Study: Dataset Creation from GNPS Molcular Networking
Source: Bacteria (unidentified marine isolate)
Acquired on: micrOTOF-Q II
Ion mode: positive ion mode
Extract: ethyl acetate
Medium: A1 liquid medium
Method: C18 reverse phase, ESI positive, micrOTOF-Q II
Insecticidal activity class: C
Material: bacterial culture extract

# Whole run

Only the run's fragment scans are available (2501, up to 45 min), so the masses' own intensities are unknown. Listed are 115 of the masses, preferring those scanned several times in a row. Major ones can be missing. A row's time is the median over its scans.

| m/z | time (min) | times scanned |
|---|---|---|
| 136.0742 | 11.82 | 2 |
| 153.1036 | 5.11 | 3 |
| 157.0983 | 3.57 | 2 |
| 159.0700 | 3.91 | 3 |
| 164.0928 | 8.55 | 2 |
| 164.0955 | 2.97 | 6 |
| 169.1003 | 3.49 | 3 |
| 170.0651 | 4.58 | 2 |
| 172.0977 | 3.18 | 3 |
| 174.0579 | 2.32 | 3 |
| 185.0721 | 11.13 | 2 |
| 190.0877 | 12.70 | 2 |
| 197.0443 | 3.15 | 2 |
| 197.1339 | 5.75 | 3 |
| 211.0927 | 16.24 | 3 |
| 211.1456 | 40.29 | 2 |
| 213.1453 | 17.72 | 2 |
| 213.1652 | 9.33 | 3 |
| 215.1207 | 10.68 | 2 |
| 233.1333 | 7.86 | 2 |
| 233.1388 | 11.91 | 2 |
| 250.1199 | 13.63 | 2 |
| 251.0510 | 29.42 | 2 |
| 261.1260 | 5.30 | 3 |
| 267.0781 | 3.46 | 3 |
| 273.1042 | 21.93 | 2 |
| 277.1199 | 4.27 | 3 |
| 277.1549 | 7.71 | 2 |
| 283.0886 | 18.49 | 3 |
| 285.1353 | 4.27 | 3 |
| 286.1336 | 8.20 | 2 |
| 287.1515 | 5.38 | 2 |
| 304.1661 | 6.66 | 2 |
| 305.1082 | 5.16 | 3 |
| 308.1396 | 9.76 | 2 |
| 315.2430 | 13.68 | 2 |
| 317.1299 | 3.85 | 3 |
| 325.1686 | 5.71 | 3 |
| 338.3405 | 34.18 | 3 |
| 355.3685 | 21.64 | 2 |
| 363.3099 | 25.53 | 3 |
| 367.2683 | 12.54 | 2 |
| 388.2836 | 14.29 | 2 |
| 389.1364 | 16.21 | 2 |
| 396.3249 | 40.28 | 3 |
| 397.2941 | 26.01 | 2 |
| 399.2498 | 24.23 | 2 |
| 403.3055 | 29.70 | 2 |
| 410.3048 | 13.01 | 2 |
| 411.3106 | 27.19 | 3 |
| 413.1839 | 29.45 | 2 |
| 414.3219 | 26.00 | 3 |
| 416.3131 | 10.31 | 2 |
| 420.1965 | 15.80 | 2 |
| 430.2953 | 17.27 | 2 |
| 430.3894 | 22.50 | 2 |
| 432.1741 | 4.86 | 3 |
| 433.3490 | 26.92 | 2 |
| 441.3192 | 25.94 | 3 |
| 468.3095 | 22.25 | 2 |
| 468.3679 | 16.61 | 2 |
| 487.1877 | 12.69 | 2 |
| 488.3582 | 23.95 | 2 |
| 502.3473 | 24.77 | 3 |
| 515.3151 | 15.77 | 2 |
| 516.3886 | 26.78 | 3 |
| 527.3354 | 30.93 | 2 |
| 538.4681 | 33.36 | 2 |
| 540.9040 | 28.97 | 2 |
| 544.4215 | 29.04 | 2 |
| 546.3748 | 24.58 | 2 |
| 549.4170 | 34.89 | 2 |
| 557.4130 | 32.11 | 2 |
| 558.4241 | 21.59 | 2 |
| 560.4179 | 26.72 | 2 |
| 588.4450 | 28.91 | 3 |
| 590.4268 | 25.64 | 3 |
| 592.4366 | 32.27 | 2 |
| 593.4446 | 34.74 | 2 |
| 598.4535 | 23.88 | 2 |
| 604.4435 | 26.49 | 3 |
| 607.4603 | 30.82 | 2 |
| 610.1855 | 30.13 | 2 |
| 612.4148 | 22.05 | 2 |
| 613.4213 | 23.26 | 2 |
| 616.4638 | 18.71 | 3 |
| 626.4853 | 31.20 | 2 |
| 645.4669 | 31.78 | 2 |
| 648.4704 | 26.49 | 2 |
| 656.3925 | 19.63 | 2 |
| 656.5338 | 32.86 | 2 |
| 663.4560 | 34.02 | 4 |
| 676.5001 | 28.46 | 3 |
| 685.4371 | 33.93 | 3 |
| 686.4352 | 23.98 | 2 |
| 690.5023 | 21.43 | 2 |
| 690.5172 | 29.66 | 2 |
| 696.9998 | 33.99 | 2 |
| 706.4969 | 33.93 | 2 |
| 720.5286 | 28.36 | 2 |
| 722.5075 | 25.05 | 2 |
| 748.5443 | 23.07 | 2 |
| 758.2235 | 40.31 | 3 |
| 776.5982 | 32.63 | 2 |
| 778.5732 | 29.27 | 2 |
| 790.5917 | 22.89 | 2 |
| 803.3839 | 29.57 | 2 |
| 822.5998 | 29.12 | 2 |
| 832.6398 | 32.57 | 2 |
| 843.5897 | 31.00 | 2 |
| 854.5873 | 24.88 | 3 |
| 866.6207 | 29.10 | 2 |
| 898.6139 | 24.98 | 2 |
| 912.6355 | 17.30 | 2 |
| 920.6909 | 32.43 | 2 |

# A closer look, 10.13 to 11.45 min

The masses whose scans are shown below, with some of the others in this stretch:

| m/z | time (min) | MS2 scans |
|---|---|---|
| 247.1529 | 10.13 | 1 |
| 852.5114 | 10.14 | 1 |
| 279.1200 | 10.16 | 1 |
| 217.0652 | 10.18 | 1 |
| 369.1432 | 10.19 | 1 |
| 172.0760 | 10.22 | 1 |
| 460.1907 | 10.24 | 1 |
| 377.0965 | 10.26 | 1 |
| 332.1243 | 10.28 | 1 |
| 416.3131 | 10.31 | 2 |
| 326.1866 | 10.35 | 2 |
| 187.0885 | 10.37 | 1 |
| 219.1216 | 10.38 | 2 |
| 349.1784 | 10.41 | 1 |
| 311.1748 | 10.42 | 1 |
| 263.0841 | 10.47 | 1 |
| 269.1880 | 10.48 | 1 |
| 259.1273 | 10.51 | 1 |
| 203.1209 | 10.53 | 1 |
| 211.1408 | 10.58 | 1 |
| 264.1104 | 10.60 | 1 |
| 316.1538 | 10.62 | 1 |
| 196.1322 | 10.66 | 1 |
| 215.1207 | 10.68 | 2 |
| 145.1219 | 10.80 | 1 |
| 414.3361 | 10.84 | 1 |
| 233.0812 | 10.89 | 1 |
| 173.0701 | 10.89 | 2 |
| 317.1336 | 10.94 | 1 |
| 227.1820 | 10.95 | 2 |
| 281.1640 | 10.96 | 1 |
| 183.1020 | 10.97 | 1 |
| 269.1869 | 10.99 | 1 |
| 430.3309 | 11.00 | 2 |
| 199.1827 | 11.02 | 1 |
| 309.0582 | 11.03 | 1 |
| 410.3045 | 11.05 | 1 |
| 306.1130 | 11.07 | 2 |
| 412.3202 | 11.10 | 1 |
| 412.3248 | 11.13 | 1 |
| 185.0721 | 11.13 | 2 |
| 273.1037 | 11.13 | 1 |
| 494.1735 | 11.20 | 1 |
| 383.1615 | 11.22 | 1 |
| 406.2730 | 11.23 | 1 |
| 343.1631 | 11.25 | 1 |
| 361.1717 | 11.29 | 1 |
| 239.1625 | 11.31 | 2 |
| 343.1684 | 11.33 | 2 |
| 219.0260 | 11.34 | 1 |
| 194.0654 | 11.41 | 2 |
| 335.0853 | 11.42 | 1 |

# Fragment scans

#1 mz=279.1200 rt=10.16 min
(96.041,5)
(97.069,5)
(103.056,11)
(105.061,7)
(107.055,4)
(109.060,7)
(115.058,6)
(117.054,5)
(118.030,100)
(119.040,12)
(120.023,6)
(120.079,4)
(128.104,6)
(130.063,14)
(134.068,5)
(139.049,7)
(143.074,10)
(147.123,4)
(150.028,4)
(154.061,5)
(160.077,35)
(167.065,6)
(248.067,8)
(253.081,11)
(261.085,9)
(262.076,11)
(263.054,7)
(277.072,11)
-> Fragments with one fitting formula: 117.054 C5H9O3+. Candidate ion formulas, none certain: C11H23N2O2S2+ 0.09. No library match.

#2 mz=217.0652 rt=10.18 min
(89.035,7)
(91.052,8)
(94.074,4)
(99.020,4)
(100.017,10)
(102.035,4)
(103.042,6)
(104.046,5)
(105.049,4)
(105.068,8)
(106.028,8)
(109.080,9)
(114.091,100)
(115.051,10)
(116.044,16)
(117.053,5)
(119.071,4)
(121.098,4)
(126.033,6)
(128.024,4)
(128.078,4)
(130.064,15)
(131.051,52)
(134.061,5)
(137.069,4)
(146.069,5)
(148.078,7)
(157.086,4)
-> Candidate ion formulas, none certain: C8H13N2O3S+ 0.12. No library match.

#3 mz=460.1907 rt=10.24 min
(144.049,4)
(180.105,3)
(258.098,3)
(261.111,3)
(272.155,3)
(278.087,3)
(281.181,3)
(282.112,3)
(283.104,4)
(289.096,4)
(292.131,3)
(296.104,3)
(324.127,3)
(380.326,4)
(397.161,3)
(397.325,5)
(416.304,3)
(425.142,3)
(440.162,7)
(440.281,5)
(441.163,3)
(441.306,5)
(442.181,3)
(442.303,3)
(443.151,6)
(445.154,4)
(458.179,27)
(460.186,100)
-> Mass differences fit H2O to 442.181. Candidate ion formulas, none certain: C19H30N3O10+ 0.10. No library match.

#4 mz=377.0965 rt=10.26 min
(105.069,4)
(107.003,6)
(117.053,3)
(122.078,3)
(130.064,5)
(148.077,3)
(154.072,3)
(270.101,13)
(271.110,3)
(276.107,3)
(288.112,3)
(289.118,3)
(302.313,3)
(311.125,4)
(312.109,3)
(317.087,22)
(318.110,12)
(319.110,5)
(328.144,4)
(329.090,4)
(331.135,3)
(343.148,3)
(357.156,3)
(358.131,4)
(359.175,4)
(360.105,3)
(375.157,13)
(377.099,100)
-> Mass differences fit CH4S to 329.090. Fragments with one fitting formula: 117.053 C5H9O3+. No formula scored well. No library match.

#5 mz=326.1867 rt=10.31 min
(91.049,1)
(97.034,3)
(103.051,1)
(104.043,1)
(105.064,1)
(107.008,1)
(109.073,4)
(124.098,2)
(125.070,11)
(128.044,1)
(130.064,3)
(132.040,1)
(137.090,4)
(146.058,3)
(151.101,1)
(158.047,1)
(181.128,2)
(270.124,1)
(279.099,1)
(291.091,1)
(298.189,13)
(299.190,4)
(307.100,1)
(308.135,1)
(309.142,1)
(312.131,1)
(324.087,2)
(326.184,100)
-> Best ion formula, uncertain: C19H24N3O2+. This scan alone may not settle the call. Confidence 0.84.
Assigned peaks: m/z 91.049 C2H7N2O2+ | m/z 103.051 C3H7N2O2+ | m/z 105.064 C3H9N2O2+ | m/z 125.070 C6H9N2O+ | m/z 128.044 C4H6N3O2+ | m/z 130.064 C9H8N+ | m/z 146.058 C9H8NO+ | m/z 270.124 C15H16N3O2+ (loss of C4H8) | m/z 298.189 C18H24N3O+ (loss of CO) | m/z 326.184 C19H24N3O2+ (precursor)

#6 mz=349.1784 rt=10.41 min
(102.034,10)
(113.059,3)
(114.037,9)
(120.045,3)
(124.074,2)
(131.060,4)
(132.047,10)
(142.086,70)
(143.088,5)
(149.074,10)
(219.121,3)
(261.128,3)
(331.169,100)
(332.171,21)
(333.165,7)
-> Best ion formula, uncertain: C15H29N2O5S+. Confidence 0.51.
Assigned peaks: m/z 102.034 C7H4N+ | m/z 114.037 C5H8NS+ | m/z 131.060 C8H7N2+ | m/z 132.047 C5H10NOS+ | m/z 142.086 C7H12NO2+ | m/z 149.074 C5H13N2OS+ | m/z 331.169 C15H27N2O4S+ (loss of H2O)

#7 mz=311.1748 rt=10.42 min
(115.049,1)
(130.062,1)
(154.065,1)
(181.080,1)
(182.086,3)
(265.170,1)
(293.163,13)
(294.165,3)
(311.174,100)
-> Likely formula C19H22N2O2 ([M+H]+, ion C19H23N2O2+). Confidence 0.96.
Possible structures for C19H22N2O2 [M+H]+ (probability): O=C(O)CCCCCCCc1nccc2c1[nH]c1ccccc12 (in silico) 0.17 | 9-cyclopenta[f]indazol-3-ylnonanoic acid, O=C(O)CCCCCCCCC1=NN=c2cc3c(cc21)=CC=C3 0.12 | something else 0.71
Assigned peaks: m/z 115.049 C4H7N2O2+ | m/z 265.170 C18H21N2+ (loss of CH2O2) | m/z 293.163 C19H21N2O+ (loss of H2O) | m/z 311.174 C19H23N2O2+ (precursor)

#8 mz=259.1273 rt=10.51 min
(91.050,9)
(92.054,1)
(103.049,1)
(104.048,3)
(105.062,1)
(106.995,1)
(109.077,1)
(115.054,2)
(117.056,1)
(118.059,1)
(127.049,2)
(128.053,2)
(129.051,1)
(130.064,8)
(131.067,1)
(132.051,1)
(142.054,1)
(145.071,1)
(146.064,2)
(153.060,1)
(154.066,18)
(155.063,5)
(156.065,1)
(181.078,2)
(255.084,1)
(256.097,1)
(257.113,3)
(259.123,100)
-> Mass differences fit C6H6 to 181.078. Fragments with one fitting formula: 109.077 C6H9N2+. No formula scored well. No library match.

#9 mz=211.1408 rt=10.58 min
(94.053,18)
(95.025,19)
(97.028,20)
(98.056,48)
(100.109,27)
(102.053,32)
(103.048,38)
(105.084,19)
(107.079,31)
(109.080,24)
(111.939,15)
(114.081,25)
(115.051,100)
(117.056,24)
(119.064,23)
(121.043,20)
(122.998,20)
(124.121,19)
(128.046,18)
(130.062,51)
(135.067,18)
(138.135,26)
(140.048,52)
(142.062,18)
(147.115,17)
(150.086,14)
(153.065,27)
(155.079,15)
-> Fragments with one fitting formula: 107.079 C3H11N2O2+, 103.048 C3H7N2O2+, 102.053 C4H8NO2+. No formula scored well. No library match.

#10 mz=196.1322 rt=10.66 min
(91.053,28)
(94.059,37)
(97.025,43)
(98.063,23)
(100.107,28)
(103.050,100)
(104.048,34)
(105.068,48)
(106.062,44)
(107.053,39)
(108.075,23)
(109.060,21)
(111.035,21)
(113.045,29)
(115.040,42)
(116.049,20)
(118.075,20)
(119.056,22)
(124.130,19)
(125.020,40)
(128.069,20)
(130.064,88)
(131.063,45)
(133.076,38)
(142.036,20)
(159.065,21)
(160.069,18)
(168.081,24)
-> Mass differences fit C5H8 to 128.069, C3H9NO2 to 105.068. No formula scored well. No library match.

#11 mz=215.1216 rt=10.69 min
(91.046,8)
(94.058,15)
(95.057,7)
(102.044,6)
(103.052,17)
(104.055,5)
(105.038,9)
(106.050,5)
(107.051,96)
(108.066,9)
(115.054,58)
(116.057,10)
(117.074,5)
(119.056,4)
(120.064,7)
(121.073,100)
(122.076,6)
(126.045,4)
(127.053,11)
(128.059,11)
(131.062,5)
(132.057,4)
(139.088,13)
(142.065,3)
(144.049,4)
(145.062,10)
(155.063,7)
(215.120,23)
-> Fragments with one fitting formula: 139.088 C7H11N2O+. No formula scored well. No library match.

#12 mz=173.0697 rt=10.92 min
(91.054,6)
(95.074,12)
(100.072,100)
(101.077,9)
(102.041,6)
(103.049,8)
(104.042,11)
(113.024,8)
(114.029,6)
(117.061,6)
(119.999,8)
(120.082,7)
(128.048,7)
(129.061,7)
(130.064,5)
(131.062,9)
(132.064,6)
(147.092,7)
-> Fragments with one fitting formula: 113.024 C5H5O3+. No formula scored well. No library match.

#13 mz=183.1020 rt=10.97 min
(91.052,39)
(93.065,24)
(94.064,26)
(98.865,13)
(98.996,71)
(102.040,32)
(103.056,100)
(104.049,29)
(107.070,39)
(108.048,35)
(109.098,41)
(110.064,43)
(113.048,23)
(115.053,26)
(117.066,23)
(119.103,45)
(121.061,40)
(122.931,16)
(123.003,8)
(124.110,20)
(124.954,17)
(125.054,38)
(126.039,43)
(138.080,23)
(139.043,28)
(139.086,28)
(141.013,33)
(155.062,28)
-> Best ion formula, uncertain: C10H15O3+. Much of the strong signal is not assigned to this ion.

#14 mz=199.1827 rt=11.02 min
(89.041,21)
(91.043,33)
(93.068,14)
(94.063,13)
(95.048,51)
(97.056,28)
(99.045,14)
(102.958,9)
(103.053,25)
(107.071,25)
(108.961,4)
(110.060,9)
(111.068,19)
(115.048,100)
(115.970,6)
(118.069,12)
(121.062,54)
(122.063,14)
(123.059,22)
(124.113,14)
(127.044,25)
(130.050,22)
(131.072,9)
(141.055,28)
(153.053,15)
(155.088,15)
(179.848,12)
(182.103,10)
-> Fragments with one fitting formula: 124.113 C8H14N+. No formula scored well. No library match.

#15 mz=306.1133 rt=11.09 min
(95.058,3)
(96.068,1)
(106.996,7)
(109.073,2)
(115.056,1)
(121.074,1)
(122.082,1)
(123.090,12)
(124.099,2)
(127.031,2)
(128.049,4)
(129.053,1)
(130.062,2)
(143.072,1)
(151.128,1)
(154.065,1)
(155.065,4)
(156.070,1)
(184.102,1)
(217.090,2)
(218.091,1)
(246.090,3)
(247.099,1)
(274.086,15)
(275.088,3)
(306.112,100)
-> Mass differences fit CH4O to 274.086, C2H4O2 to 246.090. No formula scored well. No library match.

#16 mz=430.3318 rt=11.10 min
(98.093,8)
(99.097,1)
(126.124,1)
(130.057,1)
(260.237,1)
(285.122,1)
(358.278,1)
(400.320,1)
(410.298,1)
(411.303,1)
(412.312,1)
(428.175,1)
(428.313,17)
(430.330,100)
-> Best ion formula, uncertain: C27H44NO3+. This ion alone may not settle the call.

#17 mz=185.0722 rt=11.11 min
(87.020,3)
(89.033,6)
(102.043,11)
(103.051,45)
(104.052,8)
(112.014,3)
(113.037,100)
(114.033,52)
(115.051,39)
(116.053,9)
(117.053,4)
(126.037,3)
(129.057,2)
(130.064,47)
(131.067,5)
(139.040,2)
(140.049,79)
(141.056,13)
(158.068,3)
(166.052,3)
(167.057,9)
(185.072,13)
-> Mass differences fit CH3NO to 140.049. Candidate ion formulas, none certain: C11H9N2O+ 0.58. Top candidate: [M+H]+ of C11H8N2O. Under C11H9N2O+: assigned product ions: 140.049 C10H6N+, 130.064 C9H8N+, 113.037 C9H5+. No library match.

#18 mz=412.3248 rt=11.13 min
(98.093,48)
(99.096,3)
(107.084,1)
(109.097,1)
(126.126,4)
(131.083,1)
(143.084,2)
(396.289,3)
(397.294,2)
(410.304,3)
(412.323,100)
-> Composition C27H42NO2+; not identified further.

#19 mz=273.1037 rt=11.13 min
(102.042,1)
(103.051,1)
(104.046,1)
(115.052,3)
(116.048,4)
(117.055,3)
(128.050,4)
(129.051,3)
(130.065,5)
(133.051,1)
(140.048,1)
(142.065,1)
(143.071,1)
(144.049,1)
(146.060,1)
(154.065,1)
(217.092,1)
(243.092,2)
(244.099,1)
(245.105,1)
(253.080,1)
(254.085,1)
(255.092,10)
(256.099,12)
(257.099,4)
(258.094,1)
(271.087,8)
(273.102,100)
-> Mass differences fit H2O to 255.092, CH2O to 243.092. No formula scored well. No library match.

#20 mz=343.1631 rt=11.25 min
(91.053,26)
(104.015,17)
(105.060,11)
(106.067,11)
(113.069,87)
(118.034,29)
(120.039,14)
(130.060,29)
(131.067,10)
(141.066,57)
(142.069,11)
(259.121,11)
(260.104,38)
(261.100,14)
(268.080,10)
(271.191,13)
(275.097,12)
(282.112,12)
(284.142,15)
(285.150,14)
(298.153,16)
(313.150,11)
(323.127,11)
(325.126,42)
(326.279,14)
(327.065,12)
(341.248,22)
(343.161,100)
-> Mass differences fit CH2O to 313.150, C5H8 to 275.097. No formula scored well. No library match.

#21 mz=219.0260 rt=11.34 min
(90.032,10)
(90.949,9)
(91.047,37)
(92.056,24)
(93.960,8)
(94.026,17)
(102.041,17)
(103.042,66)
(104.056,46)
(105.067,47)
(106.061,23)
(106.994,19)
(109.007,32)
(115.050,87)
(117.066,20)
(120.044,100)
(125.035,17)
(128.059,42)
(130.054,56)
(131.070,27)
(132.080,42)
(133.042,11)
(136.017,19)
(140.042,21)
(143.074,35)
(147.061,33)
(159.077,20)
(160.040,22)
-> Candidate ion formulas, none certain: C7H11N2O2S2+ 0.08. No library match.

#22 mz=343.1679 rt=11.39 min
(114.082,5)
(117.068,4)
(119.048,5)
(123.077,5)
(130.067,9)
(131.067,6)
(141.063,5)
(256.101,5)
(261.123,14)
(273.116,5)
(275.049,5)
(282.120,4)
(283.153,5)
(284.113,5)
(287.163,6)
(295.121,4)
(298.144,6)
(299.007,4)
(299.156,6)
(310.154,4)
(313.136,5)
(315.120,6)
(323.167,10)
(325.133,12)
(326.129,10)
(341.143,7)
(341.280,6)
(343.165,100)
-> Mass differences fit CH3NO to 298.144. No formula scored well. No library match.

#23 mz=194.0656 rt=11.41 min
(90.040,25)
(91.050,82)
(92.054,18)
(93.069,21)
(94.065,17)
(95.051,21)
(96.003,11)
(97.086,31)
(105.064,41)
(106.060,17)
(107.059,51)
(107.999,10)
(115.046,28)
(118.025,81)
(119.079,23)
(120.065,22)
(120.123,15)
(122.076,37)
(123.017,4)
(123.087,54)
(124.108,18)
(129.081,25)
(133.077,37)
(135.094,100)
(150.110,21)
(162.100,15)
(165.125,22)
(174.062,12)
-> Mass differences fit C2H2O3 to 120.065. Fragments with one fitting formula: 105.064 C3H9N2O2+. No formula scored well. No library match.

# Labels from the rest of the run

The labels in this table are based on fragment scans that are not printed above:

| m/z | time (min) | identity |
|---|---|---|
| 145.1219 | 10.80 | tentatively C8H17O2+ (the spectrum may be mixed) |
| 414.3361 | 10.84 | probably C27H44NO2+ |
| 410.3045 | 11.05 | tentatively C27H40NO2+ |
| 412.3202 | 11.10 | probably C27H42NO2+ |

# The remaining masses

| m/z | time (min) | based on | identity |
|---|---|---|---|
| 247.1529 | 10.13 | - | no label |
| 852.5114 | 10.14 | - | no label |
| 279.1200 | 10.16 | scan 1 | no label |
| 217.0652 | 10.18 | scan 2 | no label |
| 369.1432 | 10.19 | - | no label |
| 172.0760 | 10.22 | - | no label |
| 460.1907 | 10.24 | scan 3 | no label |
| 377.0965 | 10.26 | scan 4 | no label |
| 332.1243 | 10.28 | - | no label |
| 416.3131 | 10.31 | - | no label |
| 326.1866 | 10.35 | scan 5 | tentatively C19H24N3O2+ |
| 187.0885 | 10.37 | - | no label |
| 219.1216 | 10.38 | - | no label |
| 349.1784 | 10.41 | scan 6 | tentatively C15H29N2O5S+ |
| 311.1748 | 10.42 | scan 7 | probably C19H22N2O2 [M+H]+ |
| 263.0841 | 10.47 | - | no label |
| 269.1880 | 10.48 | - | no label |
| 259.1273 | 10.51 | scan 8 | no label |
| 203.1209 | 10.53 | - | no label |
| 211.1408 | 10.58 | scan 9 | no label |
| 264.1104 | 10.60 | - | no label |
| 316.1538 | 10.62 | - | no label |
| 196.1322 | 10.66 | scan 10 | no label |
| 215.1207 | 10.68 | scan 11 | no label |
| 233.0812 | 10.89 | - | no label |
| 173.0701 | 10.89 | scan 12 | no label |
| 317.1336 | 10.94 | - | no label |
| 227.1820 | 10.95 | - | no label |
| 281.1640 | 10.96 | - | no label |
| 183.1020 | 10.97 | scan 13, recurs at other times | tentatively C10H15O3+ (the spectrum may be mixed) (perhaps background, or a peak's tail) |
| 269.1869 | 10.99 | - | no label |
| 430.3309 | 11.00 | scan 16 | tentatively C27H44NO3+ |
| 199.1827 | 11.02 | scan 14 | no label |
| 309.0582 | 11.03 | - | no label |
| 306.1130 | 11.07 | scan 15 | no label |
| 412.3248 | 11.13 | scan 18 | probably C27H42NO2+ |
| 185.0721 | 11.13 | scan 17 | no label |
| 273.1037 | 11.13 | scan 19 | no label |
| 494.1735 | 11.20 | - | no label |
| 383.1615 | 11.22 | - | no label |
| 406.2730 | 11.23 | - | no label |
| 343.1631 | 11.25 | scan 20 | no label |
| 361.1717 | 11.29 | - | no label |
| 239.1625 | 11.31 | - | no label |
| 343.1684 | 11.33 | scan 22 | no label |
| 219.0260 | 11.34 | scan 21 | no label |
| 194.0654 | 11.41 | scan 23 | no label |
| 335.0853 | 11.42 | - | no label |